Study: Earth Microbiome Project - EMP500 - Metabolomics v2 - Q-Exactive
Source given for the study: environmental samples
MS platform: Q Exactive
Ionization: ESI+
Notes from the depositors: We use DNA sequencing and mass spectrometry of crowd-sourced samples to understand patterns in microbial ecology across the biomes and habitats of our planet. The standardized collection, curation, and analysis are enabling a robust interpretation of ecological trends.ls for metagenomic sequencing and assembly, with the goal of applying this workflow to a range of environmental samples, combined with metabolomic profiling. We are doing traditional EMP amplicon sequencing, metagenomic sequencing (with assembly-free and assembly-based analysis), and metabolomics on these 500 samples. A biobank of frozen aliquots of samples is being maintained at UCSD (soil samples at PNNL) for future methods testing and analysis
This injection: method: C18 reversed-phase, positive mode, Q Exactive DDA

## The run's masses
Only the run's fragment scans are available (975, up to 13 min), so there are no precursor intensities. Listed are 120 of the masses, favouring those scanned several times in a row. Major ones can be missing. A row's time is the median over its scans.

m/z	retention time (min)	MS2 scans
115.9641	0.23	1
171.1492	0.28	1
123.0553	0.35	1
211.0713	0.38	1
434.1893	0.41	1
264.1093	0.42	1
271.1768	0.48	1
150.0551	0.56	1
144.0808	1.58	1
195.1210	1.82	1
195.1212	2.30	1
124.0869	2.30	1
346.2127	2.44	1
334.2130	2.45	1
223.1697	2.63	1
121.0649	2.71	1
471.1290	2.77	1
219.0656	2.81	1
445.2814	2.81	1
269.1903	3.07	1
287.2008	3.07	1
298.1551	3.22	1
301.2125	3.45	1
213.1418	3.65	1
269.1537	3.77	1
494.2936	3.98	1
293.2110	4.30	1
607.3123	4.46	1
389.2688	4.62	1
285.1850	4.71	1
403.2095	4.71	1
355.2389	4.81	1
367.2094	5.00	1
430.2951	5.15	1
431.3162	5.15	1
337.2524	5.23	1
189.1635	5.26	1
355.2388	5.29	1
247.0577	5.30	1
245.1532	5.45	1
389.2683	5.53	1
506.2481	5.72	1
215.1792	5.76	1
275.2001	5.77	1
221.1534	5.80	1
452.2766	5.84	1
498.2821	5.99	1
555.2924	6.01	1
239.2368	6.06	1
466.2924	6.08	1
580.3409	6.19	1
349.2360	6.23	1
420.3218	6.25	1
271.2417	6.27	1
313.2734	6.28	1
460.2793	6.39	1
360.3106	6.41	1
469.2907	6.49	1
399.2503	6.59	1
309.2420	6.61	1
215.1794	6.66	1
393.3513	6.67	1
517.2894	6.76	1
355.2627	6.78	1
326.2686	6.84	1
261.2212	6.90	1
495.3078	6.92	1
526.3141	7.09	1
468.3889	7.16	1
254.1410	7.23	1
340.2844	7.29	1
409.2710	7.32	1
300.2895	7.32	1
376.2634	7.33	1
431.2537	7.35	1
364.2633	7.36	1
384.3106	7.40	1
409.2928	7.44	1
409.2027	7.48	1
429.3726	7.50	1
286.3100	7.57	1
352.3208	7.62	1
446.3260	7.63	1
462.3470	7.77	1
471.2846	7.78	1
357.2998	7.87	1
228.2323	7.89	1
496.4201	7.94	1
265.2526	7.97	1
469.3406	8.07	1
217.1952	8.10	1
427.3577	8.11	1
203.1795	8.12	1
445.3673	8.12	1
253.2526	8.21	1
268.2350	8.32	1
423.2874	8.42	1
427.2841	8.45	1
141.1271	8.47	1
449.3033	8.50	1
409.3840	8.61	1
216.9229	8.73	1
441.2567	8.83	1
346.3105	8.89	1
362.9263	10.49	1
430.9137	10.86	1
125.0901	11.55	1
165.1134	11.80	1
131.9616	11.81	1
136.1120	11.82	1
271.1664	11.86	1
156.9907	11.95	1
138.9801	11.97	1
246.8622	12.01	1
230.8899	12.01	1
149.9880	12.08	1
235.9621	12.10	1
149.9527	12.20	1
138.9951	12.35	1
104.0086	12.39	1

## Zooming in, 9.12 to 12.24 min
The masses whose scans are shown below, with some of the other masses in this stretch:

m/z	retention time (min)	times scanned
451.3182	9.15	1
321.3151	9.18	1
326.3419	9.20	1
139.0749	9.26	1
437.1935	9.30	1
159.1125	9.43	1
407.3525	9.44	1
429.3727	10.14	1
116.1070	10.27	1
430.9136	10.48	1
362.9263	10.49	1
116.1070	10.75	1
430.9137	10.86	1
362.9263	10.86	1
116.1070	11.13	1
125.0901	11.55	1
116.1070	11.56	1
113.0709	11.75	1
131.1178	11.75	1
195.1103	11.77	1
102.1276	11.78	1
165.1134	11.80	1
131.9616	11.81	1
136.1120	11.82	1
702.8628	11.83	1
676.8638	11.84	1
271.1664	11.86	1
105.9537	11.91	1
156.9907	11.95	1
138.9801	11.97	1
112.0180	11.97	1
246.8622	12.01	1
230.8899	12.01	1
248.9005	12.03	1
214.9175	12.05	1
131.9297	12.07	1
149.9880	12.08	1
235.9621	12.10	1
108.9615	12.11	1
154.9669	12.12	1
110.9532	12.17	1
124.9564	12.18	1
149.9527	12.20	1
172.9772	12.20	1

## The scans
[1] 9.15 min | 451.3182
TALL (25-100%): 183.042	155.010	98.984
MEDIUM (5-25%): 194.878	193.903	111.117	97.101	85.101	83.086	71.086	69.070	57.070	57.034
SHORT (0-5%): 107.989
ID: Likely the lipid LPA O-20:1 (C23H47O6P, [M+H]+). (p = 0.73).
Fragment ions:
  57.034 = C3H5O+
  57.070 = C4H9+
  69.070 = C5H9+
  71.086 = C5H11+
  83.086 = C6H11+
  85.101 = C6H13+
  97.101 = C7H13+
  98.984 = H4O4P+
  111.117 = C8H15+
  155.010 = C3H8O5P+
  183.042 = C5H12O5P+

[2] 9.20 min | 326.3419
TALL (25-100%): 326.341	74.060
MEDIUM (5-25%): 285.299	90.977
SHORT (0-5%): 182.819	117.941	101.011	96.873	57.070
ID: By mass alone: 74.060 C3H8NO+, 57.070 C4H9+. No formula scored well. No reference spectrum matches.

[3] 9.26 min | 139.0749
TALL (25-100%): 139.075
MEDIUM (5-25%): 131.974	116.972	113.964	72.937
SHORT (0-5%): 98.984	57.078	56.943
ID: Reads as inorganic or metal-containing ion. (p = 0.80)

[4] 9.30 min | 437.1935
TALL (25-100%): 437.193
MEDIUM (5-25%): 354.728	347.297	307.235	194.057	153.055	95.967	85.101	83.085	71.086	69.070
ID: Ion formula probably C24H30NaO6+. (p = 0.50).
Fragment ions:
  69.070 = C5H9+
  71.086 = C5H11+
  83.085 = C6H11+
  85.101 = C6H13+
  153.055 = C8H9O3+
  194.057 = C10H10O4+•
  437.193 = C24H30NaO6+ (precursor)
Chance of each structure for C24H30O6 [M+Na]+:
  4-[10-(4-carboxyphenoxy)decoxy]benzoic acid, O=C(O)c1ccc(OCCCCCCCCCCOc2ccc(C(=O)O)cc2)cc1, p=0.15
  something else, p=0.85

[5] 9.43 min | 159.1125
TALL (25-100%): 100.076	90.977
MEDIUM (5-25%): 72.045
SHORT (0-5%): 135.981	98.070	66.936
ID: Ion formula probably C7H15N2O2+. Another ion of the same compound would help confirm this. Much of the strong signal is not assigned to this ion.

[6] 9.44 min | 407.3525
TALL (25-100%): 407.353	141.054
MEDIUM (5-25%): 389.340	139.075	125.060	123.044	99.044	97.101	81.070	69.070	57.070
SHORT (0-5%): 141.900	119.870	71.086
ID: Likely formula C26H46O3 ([M+H]+, ion C26H47O3+). (p = 0.80).
Fragment ions:
  57.070 = C4H9+
  69.070 = C5H9+
  71.086 = C5H11+
  81.070 = C6H9+
  97.101 = C7H13+
  99.044 = C5H7O2+
  123.044 = C7H7O2+
  125.060 = C7H9O2+
  139.075 = C8H11O2+
  141.054 = C7H9O3+
  407.353 = C26H47O3+ (precursor)
Chance of each structure for C26H46O3 [M+H]+:
  2-heptadecyl-4-hydroxy-2,3,4,6,7,8-hexahydrochromen-5-one, CCCCCCCCCCCCCCCCCC1CC(O)C2=C(CCCC2=O)O1, p=0.11
  CC(C)CCCC(C)CCCC(C)CCCC1(C)CCC2=C(CCC(O)C2=O)O1 (in silico), p=0.07
  3-henicos-1-enyloxane-2,6-dione, CCCCCCCCCCCCCCCCCCCC=CC1CCC(=O)OC1=O, p=0.03
  something else, p=0.79

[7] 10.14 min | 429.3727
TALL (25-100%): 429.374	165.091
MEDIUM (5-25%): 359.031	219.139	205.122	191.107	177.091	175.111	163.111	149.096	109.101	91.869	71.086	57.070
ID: Composition C29H49O2+; not identified further. (p = 0.99).
Fragment ions:
  57.070 = C4H9+
  71.086 = C5H11+
  109.101 = C8H13+
  149.096 = C10H13O+
  163.111 = C11H15O+
  165.091 = C10H13O2+
  175.111 = C12H15O+
  177.091 = C11H13O2+
  191.107 = C12H15O2+
  205.122 = C13H17O2+
  219.139 = C14H19O2+
  429.374 = C29H49O2+ (precursor)

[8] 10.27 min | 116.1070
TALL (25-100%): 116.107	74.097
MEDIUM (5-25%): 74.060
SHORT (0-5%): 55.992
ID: Composition C6H14NO+; not identified further. (p = 1.00).
Fragment ions:
  74.060 = C3H8NO+ loss of C3H6
  74.097 = C4H12N+ loss of C2H2O
  116.107 = C6H14NO+ (precursor)

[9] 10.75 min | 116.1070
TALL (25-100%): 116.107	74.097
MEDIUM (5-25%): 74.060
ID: Composition C6H14NO+; not identified further. (p = 1.00). Likely class: Carboxylic acids and derivatives.
Fragment ions:
  74.060 = C3H8NO+ loss of C3H6
  74.097 = C4H12N+ loss of C2H2O
  116.107 = C6H14NO+ (precursor)

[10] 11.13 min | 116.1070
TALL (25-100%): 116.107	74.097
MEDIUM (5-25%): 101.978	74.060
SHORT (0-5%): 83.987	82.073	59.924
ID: Composition C6H14NO+; not identified further. (p = 1.00). Likely class: Carboxylic acids and derivatives.
Fragment ions:
  74.060 = C3H8NO+ loss of C3H6
  74.097 = C4H12N+ loss of C2H2O
  116.107 = C6H14NO+ (precursor)

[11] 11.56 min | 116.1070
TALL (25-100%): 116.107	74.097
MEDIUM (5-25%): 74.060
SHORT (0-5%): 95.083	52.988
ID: Composition C6H14NO+; not identified further. (p = 1.00).
Fragment ions:
  74.060 = C3H8NO+ loss of C3H6
  74.097 = C4H12N+ loss of C2H2O
  116.107 = C6H14NO+ (precursor)

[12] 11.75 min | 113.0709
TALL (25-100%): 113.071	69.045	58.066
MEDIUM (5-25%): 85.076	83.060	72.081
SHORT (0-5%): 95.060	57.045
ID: Composition C5H9N2O+; not identified further. (p = 1.00).
Fragment ions:
  58.066 = C3H8N+ loss of C2HNO
  69.045 = C3H5N2+ loss of C2H4O
  83.060 = C4H7N2+ loss of CH2O
  85.076 = C4H9N2+ loss of CO
  113.071 = C5H9N2O+ (precursor)

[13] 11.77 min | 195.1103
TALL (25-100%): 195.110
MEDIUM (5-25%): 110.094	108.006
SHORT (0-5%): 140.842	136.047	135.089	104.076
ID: Likely formula C8H16N2O2 ([M+Na]+, ion C8H16N2NaO2+). (p = 0.98).
Fragment ions:
  108.006 = C3H3NNaO2+ loss of C5H13N
  110.094 = C5H13NNa+ loss of C3H3NO2
  135.089 = C6H12N2Na+ loss of C2H4O2
  195.110 = C8H16N2NaO2+ (precursor)

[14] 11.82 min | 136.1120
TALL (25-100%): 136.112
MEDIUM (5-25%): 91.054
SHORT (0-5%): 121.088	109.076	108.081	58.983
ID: Composition C9H14N+; not identified further. (p = 1.00).
Fragment ions:
  91.054 = C7H7+ loss of C2H7N
  108.081 = C7H10N+ loss of C2H4
  121.088 = C8H11N+•
  136.112 = C9H14N+ (precursor)

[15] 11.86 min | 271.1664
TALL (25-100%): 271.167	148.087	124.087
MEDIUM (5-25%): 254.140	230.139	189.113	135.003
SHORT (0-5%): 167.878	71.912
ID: Ion formula probably C14H19N6+. (p = 0.58).
Fragment ions:
  124.087 = C6H10N3+
  148.087 = C8H10N3+
  189.113 = C10H13N4+ loss of C4H6N2
  230.139 = C12H16N5+ loss of C2H3N
  254.140 = C14H16N5+ loss of NH3
  271.167 = C14H19N6+ (precursor)

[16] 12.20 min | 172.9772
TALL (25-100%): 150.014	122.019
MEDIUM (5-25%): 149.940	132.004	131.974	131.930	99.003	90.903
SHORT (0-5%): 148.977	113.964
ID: Reads as inorganic or metal-containing ion. (p = 0.80)

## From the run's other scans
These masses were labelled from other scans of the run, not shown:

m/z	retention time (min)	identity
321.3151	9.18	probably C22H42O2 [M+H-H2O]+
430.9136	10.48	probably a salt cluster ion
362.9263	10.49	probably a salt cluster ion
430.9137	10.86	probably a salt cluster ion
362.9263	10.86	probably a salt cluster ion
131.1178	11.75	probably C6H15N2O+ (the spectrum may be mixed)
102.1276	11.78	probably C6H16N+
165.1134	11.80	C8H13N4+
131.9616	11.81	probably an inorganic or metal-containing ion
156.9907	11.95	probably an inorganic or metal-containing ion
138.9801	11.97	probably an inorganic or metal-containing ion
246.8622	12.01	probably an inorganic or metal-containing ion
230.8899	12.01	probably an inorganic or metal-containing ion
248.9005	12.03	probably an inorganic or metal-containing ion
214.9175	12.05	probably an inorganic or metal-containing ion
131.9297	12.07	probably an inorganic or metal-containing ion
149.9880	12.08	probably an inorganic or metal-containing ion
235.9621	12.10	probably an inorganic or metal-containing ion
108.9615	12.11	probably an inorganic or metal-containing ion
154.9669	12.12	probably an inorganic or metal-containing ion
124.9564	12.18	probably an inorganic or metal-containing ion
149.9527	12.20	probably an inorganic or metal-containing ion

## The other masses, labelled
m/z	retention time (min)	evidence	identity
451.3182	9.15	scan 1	likely LPA O-20:1, C23H47O6P [M+H]+
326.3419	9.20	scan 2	not assigned
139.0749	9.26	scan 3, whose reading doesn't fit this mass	not assigned
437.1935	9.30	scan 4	tentatively C24H30NaO6+
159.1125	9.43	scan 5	tentatively C7H15N2O2+ (the spectrum may be mixed)
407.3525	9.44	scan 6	probably C26H46O3 [M+H]+
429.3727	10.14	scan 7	C29H49O2+
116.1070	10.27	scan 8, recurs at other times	C6H14NO+ (perhaps background, or a peak's tail)
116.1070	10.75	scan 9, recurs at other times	C6H14NO+ (perhaps background, or a peak's tail)
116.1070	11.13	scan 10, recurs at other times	C6H14NO+ (perhaps background, or a peak's tail)
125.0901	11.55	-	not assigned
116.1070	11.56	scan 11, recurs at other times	C6H14NO+ (perhaps background, or a peak's tail)
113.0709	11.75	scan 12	C5H9N2O+
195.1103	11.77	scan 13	probably C8H16N2O2 [M+Na]+
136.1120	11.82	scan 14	C9H14N+
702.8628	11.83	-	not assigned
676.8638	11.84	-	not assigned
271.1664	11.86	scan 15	tentatively C14H19N6+
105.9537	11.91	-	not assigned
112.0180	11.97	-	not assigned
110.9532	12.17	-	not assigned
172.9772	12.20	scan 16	probably an inorganic or metal-containing ion